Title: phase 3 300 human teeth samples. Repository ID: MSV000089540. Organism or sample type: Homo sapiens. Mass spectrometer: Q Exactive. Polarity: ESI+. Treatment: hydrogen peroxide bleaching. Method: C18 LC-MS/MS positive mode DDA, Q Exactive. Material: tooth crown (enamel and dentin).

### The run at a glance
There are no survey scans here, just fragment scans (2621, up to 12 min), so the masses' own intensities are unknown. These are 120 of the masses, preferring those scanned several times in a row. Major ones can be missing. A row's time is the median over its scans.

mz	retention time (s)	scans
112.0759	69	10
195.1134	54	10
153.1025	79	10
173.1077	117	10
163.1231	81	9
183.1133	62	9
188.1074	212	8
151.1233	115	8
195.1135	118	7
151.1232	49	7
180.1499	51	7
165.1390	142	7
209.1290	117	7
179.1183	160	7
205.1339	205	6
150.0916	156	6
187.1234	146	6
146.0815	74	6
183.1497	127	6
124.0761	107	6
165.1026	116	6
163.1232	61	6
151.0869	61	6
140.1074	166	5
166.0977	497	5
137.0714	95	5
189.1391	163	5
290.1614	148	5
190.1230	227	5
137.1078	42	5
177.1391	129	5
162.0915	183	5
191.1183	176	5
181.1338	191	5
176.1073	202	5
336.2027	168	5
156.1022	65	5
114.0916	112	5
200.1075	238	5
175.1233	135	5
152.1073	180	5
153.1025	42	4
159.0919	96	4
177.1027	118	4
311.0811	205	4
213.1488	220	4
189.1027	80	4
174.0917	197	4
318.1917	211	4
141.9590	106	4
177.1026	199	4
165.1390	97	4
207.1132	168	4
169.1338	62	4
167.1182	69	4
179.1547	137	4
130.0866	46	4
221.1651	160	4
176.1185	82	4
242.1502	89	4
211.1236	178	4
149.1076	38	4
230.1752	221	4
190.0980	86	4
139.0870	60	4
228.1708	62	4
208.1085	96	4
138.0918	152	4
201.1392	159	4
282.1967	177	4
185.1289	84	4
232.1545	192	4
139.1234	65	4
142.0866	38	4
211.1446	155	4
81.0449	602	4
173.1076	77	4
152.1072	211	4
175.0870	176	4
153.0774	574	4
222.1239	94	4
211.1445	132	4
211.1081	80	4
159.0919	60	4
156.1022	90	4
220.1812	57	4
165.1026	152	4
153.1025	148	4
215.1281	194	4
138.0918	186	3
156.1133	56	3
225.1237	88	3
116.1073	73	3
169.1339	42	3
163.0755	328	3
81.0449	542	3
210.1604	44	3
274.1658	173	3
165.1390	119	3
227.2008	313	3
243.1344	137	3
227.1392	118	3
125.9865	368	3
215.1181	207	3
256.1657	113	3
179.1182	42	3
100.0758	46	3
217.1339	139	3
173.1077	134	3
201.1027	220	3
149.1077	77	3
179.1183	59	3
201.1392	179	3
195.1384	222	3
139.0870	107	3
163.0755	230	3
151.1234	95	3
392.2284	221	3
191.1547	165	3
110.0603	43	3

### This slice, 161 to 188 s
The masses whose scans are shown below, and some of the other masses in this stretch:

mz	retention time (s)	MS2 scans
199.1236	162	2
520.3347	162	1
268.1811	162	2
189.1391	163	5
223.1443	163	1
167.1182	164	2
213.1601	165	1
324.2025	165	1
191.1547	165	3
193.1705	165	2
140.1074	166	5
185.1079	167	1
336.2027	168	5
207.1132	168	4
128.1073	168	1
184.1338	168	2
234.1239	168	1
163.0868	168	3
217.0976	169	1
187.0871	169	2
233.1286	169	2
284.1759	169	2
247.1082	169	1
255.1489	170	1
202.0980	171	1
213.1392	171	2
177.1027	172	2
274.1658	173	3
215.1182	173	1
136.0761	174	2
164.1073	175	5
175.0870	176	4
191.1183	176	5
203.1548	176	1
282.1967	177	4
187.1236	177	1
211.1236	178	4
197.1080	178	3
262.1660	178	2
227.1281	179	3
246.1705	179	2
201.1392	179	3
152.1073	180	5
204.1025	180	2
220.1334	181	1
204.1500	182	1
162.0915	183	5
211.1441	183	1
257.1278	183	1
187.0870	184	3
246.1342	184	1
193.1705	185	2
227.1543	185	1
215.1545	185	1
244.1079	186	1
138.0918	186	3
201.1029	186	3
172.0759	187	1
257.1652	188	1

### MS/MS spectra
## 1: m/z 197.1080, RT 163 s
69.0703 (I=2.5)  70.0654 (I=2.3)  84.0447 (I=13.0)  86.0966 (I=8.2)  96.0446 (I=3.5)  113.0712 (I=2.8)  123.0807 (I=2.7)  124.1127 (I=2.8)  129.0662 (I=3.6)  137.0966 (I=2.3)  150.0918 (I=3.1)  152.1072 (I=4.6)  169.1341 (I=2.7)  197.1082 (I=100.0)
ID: Best ion formula, uncertain: C13H13N2+. Another ion of the same compound would help confirm this.

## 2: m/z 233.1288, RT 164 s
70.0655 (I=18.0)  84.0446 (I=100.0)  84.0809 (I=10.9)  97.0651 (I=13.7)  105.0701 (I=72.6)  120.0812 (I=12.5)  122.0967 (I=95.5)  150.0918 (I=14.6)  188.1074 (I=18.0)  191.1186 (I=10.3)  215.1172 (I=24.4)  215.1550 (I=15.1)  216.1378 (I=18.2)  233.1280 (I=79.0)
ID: Ion C13H17N2O2+, likely [M+H]+ of C13H16N2O2; structure open. Estimated probability 0.85. Class: Carboxylic acids and derivatives.
Peaks: 70.0655 = C4H8N+ | 84.0446 = C4H6NO+ | 84.0809 = C5H10N+ | 97.0651 = C6H9O+ | 105.0701 = C8H9+ | 120.0812 = C8H10N+ | 122.0967 = C8H12N+ | 150.0918 = C9H12NO+ (loss of C4H5NO) | 188.1074 = C12H14NO+ (loss of CH3NO) | 191.1186 = C11H15N2O+ (loss of C2H2O) | 233.1280 = precursor
Structure candidates for C13H16N2O2 [M+H]+, most likely first: 15% 5-oxo-N-(2-phenylethyl)pyrrolidine-2-carboxamide, O=C1CCC(C(=O)NCCc2ccccc2)N1 | 85% something else

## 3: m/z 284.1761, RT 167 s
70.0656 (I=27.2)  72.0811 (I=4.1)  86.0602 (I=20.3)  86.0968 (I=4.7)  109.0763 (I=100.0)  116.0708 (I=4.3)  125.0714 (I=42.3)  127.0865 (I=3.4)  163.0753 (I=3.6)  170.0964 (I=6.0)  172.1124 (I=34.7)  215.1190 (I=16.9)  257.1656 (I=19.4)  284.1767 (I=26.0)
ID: Best ion formula, uncertain: C17H22N3O+. Another ion of the same compound would help confirm this. Estimated probability 0.63.
Peaks: 70.0656 = C4H8N+ | 72.0811 = C4H10N+ | 86.0602 = C4H8NO+ | 86.0968 = C5H12N+ | 109.0763 = C6H9N2+ | 125.0714 = C6H9N2O+ | 170.0964 = C12H12N+ | 172.1124 = C12H14N+ | 215.1190 = C13H15N2O+ (loss of C4H7N) | 257.1656 = C16H21N2O+ (loss of HCN) | 284.1767 = precursor

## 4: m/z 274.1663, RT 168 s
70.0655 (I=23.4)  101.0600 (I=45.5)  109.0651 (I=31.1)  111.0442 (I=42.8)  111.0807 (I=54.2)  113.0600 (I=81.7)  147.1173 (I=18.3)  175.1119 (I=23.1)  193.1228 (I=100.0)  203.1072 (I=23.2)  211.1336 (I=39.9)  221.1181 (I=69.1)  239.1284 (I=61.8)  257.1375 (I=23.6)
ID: The ion is C13H24NO5+. Estimated probability 1.00.
Peaks: 101.0600 = C5H9O2+ | 109.0651 = C7H9O+ | 111.0442 = C6H7O2+ | 111.0807 = C7H11O+ | 113.0600 = C6H9O2+ | 147.1173 = C11H15+ | 175.1119 = C12H15O+ | 193.1228 = C12H17O2+ | 203.1072 = C13H15O2+ | 211.1336 = C12H19O3+ (loss of CH5NO2) | 221.1181 = C13H17O3+ (loss of 2 H2O + NH3) | 239.1284 = C13H19O4+ (loss of H2O + NH3)

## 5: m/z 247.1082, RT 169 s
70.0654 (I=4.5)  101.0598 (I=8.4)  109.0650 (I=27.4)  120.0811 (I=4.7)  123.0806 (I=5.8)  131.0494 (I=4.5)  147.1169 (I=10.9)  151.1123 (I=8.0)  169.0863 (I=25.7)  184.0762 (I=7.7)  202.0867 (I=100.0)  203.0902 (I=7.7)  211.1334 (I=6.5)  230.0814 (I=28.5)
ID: The ion is C13H15N2O3+. Estimated probability 1.00.
Peaks: 70.0654 = C4H8N+ | 101.0598 = C5H9O2+ | 109.0650 = C7H9O+ | 120.0811 = C8H10N+ | 123.0806 = C8H11O+ | 131.0494 = C9H7O+ | 147.1169 = C11H15+ (loss of C2N2O3) | 151.1123 = C10H15O+ (loss of C3N2O2) | 169.0863 = C9H13O3+ (loss of C4H2N2) | 184.0762 = C12H10NO+ (loss of CH5NO2) | 202.0867 = C12H12NO2+ (loss of CH3NO) | 230.0814 = C13H12NO3+ (loss of NH3)

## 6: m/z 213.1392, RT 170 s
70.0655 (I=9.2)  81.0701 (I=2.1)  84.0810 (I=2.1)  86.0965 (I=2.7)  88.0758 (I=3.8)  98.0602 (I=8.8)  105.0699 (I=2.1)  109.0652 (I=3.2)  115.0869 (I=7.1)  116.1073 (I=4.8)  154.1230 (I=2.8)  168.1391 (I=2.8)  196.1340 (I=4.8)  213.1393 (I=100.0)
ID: The ion is C14H17N2+. This scan alone may not settle the call.

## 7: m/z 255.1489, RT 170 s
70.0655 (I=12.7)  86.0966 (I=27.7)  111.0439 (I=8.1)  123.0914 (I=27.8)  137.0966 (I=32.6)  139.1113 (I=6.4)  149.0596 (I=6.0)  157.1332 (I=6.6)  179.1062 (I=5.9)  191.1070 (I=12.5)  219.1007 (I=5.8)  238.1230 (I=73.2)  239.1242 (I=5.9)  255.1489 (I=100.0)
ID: Neutral losses: NH3 to 238.1230. Ranked ion formulas (unconfirmed): C16H19N2O+, score 0.93. If right, neutral C16H18N2O, [M+H]+. Under C16H19N2O+: peaks explained: 238.1230 C16H16NO+, 139.1113 C9H15O+, 137.0966 C9H13O+, 123.0914 C7H11N2+, 86.0966 C5H12N+, 70.0655 C4H8N+. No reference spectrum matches.

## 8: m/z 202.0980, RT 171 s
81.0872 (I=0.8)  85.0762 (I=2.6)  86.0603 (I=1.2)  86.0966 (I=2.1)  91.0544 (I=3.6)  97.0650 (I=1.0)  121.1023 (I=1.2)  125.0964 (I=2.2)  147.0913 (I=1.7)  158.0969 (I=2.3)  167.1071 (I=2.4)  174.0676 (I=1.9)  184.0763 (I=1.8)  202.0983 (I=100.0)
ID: Neutral losses: C2H4 to 174.0676. Small ions: 158.0969 C11H12N+, 125.0964 C8H13O+, 97.0650 C6H9O+, 91.0544 C7H7+, 86.0966 C5H12N+, 86.0603 C4H8NO+. Possible markers: 91.0544 (benzyl or tropylium), 86.0966 (leucine or isoleucine immonium). No formula scored well. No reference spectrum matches.

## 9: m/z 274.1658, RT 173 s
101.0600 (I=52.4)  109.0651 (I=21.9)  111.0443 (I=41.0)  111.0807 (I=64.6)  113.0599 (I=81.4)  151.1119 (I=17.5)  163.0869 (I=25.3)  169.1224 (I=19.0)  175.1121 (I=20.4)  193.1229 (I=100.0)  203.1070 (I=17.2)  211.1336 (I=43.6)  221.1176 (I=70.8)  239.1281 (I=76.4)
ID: Ion C13H24NO5+, likely [M+NH4]+ of C13H20O5; structure open. Estimated probability 0.96.
Peaks: 101.0600 = C5H9O2+ | 109.0651 = C7H9O+ | 111.0443 = C6H7O2+ | 111.0807 = C7H11O+ | 113.0599 = C6H9O2+ | 151.1119 = C10H15O+ | 169.1224 = C10H17O2+ | 175.1121 = C12H15O+ | 193.1229 = C12H17O2+ | 203.1070 = C13H15O2+ | 211.1336 = C12H19O3+ (loss of CH5NO2) | 221.1176 = C13H17O3+ (loss of 2 H2O + NH3) | 239.1281 = C13H19O4+ (loss of H2O + NH3)
Structure candidates for C13H20O5 [M+NH4]+, most likely first: 37% CC1CC(C)(C2OC(=O)C(C)C(O)C2C)OC1=O | 8% CC(=O)C1(C)CC2(O)CC(C)(C(C)=O)OC2(C)O1 | 55% something else

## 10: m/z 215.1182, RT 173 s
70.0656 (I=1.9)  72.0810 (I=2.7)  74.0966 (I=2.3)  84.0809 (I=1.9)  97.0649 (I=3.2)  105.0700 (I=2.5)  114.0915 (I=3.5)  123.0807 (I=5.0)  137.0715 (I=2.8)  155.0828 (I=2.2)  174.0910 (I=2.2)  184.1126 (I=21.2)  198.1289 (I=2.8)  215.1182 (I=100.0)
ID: Ion C13H15N2O+, likely [M+H]+ of C13H14N2O; structure open.

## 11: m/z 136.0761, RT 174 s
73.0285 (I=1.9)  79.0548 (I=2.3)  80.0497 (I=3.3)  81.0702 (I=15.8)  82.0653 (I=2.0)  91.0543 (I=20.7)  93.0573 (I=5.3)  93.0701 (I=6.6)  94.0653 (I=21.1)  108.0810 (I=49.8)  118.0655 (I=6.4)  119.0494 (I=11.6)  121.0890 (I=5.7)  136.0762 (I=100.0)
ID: The ion is C8H10NO+. Estimated probability 1.00.
Peaks: 79.0548 = C6H7+ (loss of C2H3NO) | 80.0497 = C5H6N+ (loss of C3H4O) | 81.0702 = C6H9+ (loss of C2HNO) | 91.0543 = C7H7+ (loss of CH3NO) | 93.0701 = C7H9+ (loss of HNCO) | 94.0653 = C6H8N+ (loss of C2H2O) | 108.0810 = C7H10N+ (loss of CO) | 118.0655 = C8H8N+ (loss of H2O) | 119.0494 = C8H7O+ (loss of NH3) | 136.0762 = precursor

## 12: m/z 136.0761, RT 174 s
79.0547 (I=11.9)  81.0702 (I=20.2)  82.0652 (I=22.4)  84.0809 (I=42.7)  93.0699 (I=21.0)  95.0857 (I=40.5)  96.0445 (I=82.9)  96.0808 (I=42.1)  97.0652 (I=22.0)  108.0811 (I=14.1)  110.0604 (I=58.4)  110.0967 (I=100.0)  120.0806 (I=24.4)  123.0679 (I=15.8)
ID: Best ion formula, uncertain: C8H10NO+. Estimated probability 0.55.
Peaks: 79.0547 = C6H7+ (loss of C2H3NO) | 81.0702 = C6H9+ (loss of C2HNO) | 82.0652 = C5H8N+ (loss of C3H2O) | 93.0699 = C7H9+ (loss of HNCO) | 96.0445 = C5H6NO+ (loss of C3H4) | 97.0652 = C6H9O+ (loss of C2HN) | 108.0811 = C7H10N+ (loss of CO) | 110.0604 = C6H8NO+ (loss of C2H2) | 123.0679 = C7H9NO+•

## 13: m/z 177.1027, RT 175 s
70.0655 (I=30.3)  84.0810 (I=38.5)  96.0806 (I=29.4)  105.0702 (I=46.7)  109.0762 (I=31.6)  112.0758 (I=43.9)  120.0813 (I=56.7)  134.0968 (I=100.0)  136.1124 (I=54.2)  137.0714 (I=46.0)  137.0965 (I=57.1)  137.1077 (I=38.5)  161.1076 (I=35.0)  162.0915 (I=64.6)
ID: Best ion formula, uncertain: C10H13N2O+. Estimated probability 0.67.
Peaks: 70.0655 = C4H8N+ | 84.0810 = C5H10N+ (loss of C5H3NO) | 96.0806 = C6H10N+ (loss of C4H3NO) | 105.0702 = C8H9+ (loss of C2H4N2O) | 109.0762 = C6H9N2+ (loss of C4H4O) | 112.0758 = C6H10NO+ (loss of C4H3N) | 120.0813 = C8H10N+ (loss of C2H3NO) | 134.0968 = C9H12N+ (loss of HNCO) | 137.0714 = C7H9N2O+ (loss of C3H4) | 137.0965 = C9H13O+ (loss of CN2)
Structure candidates for C10H14N2O2 [M+H-H2O]+, most likely first: 14% O=C1C2CCCN2C(=O)C2CCCN12 | 86% something else

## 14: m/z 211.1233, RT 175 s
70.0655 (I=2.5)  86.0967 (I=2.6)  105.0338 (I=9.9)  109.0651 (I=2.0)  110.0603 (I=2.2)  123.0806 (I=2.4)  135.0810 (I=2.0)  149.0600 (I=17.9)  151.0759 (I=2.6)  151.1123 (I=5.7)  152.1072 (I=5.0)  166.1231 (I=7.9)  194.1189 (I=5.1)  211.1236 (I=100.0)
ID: Best ion formula, uncertain: C14H15N2+. This spectrum alone may not be enough to confirm it.

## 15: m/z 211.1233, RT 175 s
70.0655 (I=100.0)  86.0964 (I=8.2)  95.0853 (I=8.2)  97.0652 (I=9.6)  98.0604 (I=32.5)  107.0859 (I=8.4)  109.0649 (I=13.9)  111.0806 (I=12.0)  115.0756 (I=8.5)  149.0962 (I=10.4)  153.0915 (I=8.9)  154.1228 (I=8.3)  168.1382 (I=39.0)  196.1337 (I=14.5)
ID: Best ion formula, uncertain: C14H15N2+. This spectrum alone may not be enough to confirm it. Much of the strong signal is not assigned to this ion.

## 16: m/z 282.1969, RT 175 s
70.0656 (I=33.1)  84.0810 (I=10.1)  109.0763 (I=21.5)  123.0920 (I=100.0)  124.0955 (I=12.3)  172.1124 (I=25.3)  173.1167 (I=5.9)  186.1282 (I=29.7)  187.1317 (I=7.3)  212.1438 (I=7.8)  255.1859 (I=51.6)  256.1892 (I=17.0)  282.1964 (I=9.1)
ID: The ion is C18H24N3+. Estimated probability 0.96.
Peaks: 70.0656 = C4H8N+ | 84.0810 = C5H10N+ | 109.0763 = C6H9N2+ | 123.0920 = C7H11N2+ | 172.1124 = C12H14N+ | 186.1282 = C13H16N+ (loss of C5H8N2) | 212.1438 = C15H18N+ (loss of C3H6N2) | 255.1859 = C17H23N2+ (loss of HCN) | 282.1964 = precursor

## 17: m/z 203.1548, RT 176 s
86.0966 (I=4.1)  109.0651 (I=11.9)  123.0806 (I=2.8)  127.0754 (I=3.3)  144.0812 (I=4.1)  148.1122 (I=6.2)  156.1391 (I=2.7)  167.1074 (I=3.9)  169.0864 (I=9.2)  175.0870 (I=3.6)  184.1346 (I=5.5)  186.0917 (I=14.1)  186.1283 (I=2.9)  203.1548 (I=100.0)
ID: Best ion formula, uncertain: C13H19N2+. This scan alone may not settle the call.

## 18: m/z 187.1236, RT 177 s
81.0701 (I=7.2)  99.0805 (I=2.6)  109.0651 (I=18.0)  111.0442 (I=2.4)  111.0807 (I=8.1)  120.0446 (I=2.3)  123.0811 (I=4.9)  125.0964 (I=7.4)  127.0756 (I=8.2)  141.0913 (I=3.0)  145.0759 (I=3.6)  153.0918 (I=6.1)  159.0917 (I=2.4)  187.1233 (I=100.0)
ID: Best ion formula, uncertain: C12H15N2+. This scan alone may not settle the call.

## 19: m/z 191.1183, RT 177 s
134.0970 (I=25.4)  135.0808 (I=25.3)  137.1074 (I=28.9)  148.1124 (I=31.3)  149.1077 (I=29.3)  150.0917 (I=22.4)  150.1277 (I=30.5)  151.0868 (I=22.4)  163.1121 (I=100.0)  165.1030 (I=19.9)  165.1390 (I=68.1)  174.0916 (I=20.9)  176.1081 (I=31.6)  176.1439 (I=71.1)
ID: Best ion formula, uncertain: C11H15N2O+. Estimated probability 0.88.
Peaks: 134.0970 = C9H12N+ (loss of C2H3NO) | 135.0808 = C9H11O+ (loss of C2H4N2) | 137.1074 = C8H13N2+ (loss of C3H2O) | 148.1124 = C10H14N+ (loss of HNCO) | 149.1077 = C9H13N2+ (loss of C2H2O) | 150.0917 = C9H12NO+ (loss of C2H3N) | 151.0868 = C8H11N2O+ (loss of C3H4) | 165.1030 = C9H13N2O+ (loss of C2H2) | 174.0916 = C11H12NO+ (loss of NH3)

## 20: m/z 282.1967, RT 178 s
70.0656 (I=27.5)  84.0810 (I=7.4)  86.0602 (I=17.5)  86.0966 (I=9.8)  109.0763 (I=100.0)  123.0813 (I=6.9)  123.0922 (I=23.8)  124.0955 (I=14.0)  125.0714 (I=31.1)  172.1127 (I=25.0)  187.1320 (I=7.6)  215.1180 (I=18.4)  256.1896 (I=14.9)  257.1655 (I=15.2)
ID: Ion C18H24N3+, likely [M+H]+ of C18H23N3; structure open. Estimated probability 0.72.
Peaks: 70.0656 = C4H8N+ | 84.0810 = C5H10N+ | 86.0966 = C5H12N+ | 109.0763 = C6H9N2+ | 123.0922 = C7H11N2+ | 172.1127 = C12H14N+

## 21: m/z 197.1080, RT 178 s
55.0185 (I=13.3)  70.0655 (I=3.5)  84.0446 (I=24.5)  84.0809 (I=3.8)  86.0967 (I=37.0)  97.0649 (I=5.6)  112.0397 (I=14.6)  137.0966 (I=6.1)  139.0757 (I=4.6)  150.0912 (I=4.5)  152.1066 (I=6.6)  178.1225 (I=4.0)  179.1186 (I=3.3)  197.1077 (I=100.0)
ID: Elutes with scan 10, and the two masses fit one molecule, C13H14N2O, as [M+H]+ there and [M+H-H2O]+ here. That would make the ion C13H13N2+.

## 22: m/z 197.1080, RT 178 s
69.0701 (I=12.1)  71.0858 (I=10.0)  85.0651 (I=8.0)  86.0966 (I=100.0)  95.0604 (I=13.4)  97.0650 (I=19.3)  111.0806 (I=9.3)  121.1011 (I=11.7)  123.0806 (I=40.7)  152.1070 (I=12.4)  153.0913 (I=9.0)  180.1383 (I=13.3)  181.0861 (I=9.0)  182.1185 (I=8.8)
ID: Elutes with scan 10, and together they fit one molecule, C13H14N2O, as [M+H]+ there and [M+H-H2O]+ here. That would make the ion C13H13N2+.

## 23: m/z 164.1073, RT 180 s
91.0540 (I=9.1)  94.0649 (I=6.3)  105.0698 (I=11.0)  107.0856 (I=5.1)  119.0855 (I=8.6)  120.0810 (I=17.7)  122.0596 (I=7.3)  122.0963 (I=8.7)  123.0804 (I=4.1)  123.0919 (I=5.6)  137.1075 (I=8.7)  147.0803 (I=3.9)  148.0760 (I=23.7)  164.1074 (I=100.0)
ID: Ion C10H14NO+, likely [M+H]+ of C10H13NO; structure open. Estimated probability 0.87.
Peaks: 91.0540 = C7H7+ (loss of C3H7NO) | 94.0649 = C6H8N+ (loss of C4H6O) | 105.0698 = C8H9+ (loss of C2H5NO) | 107.0856 = C8H11+ (loss of C2H3NO) | 119.0855 = C9H11+ (loss of CH3NO) | 120.0810 = C8H10N+ (loss of C2H4O) | 122.0596 = C7H8NO+ (loss of C3H6) | 122.0963 = C8H12N+ (loss of C2H2O) | 123.0804 = C8H11O+ (loss of C2H3N) | 147.0803 = C10H11O+ (loss of NH3) | 148.0760 = C9H10NO+ (loss of CH4) | 164.1074 = precursor

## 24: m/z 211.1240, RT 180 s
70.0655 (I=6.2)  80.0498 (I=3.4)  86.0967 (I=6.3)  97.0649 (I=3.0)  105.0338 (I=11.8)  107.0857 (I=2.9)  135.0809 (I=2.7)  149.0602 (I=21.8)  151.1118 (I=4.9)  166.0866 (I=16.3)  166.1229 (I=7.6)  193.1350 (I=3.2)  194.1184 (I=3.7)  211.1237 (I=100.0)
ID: Small ions: 107.0857 C8H11+, 86.0967 C5H12N+, 80.0498 C5H6N+. Possible markers: 86.0967 (leucine or isoleucine immonium). No formula scored well. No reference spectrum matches.

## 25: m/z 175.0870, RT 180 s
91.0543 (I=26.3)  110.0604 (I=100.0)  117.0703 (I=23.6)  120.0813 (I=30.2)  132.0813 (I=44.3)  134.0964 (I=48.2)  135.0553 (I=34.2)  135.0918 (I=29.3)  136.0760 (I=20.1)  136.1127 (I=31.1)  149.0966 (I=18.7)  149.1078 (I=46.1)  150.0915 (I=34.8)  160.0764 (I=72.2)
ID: Best ion formula, uncertain: C10H11N2O+. Estimated probability 0.86.
Peaks: 91.0543 = C7H7+ (loss of C3H4N2O) | 110.0604 = C6H8NO+ (loss of C4H3N) | 117.0703 = C9H9+ (loss of CH2N2O) | 120.0813 = C8H10N+ (loss of C2HNO) | 132.0813 = C9H10N+ (loss of HNCO) | 135.0553 = C7H7N2O+ (loss of C3H4) | 136.0760 = C8H10NO+ (loss of C2HN)

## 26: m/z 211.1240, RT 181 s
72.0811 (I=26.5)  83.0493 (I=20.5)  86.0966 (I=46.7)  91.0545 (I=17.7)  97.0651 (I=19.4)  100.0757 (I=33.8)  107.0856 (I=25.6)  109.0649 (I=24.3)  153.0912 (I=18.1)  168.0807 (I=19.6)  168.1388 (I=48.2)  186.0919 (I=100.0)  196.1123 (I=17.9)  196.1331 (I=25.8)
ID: Small ions: 107.0856 C8H11+, 91.0545 C7H7+, 86.0966 C5H12N+, 72.0811 C4H10N+. Possible markers: 91.0545 (benzyl or tropylium), 86.0966 (leucine or isoleucine immonium). No formula scored well. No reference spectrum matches.

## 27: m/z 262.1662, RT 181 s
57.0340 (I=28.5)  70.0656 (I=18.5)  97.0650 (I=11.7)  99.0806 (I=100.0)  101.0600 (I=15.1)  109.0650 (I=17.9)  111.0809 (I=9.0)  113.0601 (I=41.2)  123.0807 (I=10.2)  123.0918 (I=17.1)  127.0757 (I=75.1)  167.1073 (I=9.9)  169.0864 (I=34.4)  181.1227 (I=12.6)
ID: Ion C12H24NO5+, likely [M+NH4]+ of C12H20O5; structure open. Estimated probability 0.95.
Peaks: 57.0340 = C3H5O+ | 97.0650 = C6H9O+ | 99.0806 = C6H11O+ | 101.0600 = C5H9O2+ | 109.0650 = C7H9O+ | 111.0809 = C7H11O+ | 113.0601 = C6H9O2+ | 123.0807 = C8H11O+ | 127.0757 = C7H11O2+ | 167.1073 = C10H15O2+ | 169.0864 = C9H13O3+ | 181.1227 = C11H17O2+

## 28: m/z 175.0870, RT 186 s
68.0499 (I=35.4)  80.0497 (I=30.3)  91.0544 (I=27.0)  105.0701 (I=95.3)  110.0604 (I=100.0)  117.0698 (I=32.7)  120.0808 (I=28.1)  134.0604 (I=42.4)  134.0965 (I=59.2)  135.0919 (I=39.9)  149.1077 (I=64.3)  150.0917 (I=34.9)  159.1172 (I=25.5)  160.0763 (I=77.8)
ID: Best ion formula, uncertain: C10H11N2O+. Estimated probability 0.86.
Peaks: 68.0499 = C4H6N+ | 80.0497 = C5H6N+ (loss of C5H5NO) | 91.0544 = C7H7+ (loss of C3H4N2O) | 105.0701 = C8H9+ (loss of C2H2N2O) | 110.0604 = C6H8NO+ (loss of C4H3N) | 117.0698 = C9H9+ (loss of CH2N2O) | 120.0808 = C8H10N+ (loss of C2HNO) | 134.0604 = C8H8NO+ (loss of C2H3N)

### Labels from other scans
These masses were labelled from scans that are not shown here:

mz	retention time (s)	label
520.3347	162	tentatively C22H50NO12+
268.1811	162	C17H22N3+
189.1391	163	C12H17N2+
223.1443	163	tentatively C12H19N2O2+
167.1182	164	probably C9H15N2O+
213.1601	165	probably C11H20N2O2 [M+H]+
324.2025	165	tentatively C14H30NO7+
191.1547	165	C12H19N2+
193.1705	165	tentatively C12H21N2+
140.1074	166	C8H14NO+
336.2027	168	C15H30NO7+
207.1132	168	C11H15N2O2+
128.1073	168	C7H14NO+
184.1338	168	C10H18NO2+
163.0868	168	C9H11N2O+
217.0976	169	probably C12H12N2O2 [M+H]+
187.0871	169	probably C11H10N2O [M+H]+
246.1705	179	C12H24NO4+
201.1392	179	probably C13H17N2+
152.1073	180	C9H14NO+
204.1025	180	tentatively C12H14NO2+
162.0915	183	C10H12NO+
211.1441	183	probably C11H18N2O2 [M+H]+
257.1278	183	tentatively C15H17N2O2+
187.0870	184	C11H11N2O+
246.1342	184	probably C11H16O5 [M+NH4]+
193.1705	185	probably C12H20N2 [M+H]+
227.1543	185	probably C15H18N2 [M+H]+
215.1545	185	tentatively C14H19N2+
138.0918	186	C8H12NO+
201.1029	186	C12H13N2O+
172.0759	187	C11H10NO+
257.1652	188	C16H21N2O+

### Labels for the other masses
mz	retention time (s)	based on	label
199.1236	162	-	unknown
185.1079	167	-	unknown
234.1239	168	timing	probably [M+NH4]+ of the molecule that gives 217.0976 (C12H12N2O2)
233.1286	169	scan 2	probably C13H16N2O2 [M+H]+
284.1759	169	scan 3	tentatively C17H22N3O+
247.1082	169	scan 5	C13H15N2O3+
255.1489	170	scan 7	unknown
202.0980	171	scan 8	unknown
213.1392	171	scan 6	probably C14H17N2+
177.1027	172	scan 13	tentatively C10H13N2O+
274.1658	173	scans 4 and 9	probably C13H20O5 [M+NH4]+
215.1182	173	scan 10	probably C13H14N2O [M+H]+
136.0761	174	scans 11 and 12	C8H10NO+
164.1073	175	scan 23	probably C10H13NO [M+H]+
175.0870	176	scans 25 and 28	tentatively C10H11N2O+
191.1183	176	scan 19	tentatively C11H15N2O+
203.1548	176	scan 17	tentatively C13H19N2+
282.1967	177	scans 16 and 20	probably C18H23N3 [M+H]+
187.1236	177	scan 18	tentatively C12H15N2+
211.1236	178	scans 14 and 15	tentatively C14H15N2+
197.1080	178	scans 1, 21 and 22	tentatively C13H13N2+
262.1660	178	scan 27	probably C12H20O5 [M+NH4]+
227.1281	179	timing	probably [M+H-H2O]+ of the molecule that gives 262.1660 (C12H20O5)
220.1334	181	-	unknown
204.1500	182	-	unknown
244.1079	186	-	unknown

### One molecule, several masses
- At 169 s, 2 masses probably come from one molecule, C12H12N2O2: 217.0976 [M+H]+ and 234.1239 [M+NH4]+.
- At 178 s, 2 masses probably come from one molecule, C12H20O5: 262.1660 [M+NH4]+ and 227.1281 [M+H-H2O]+.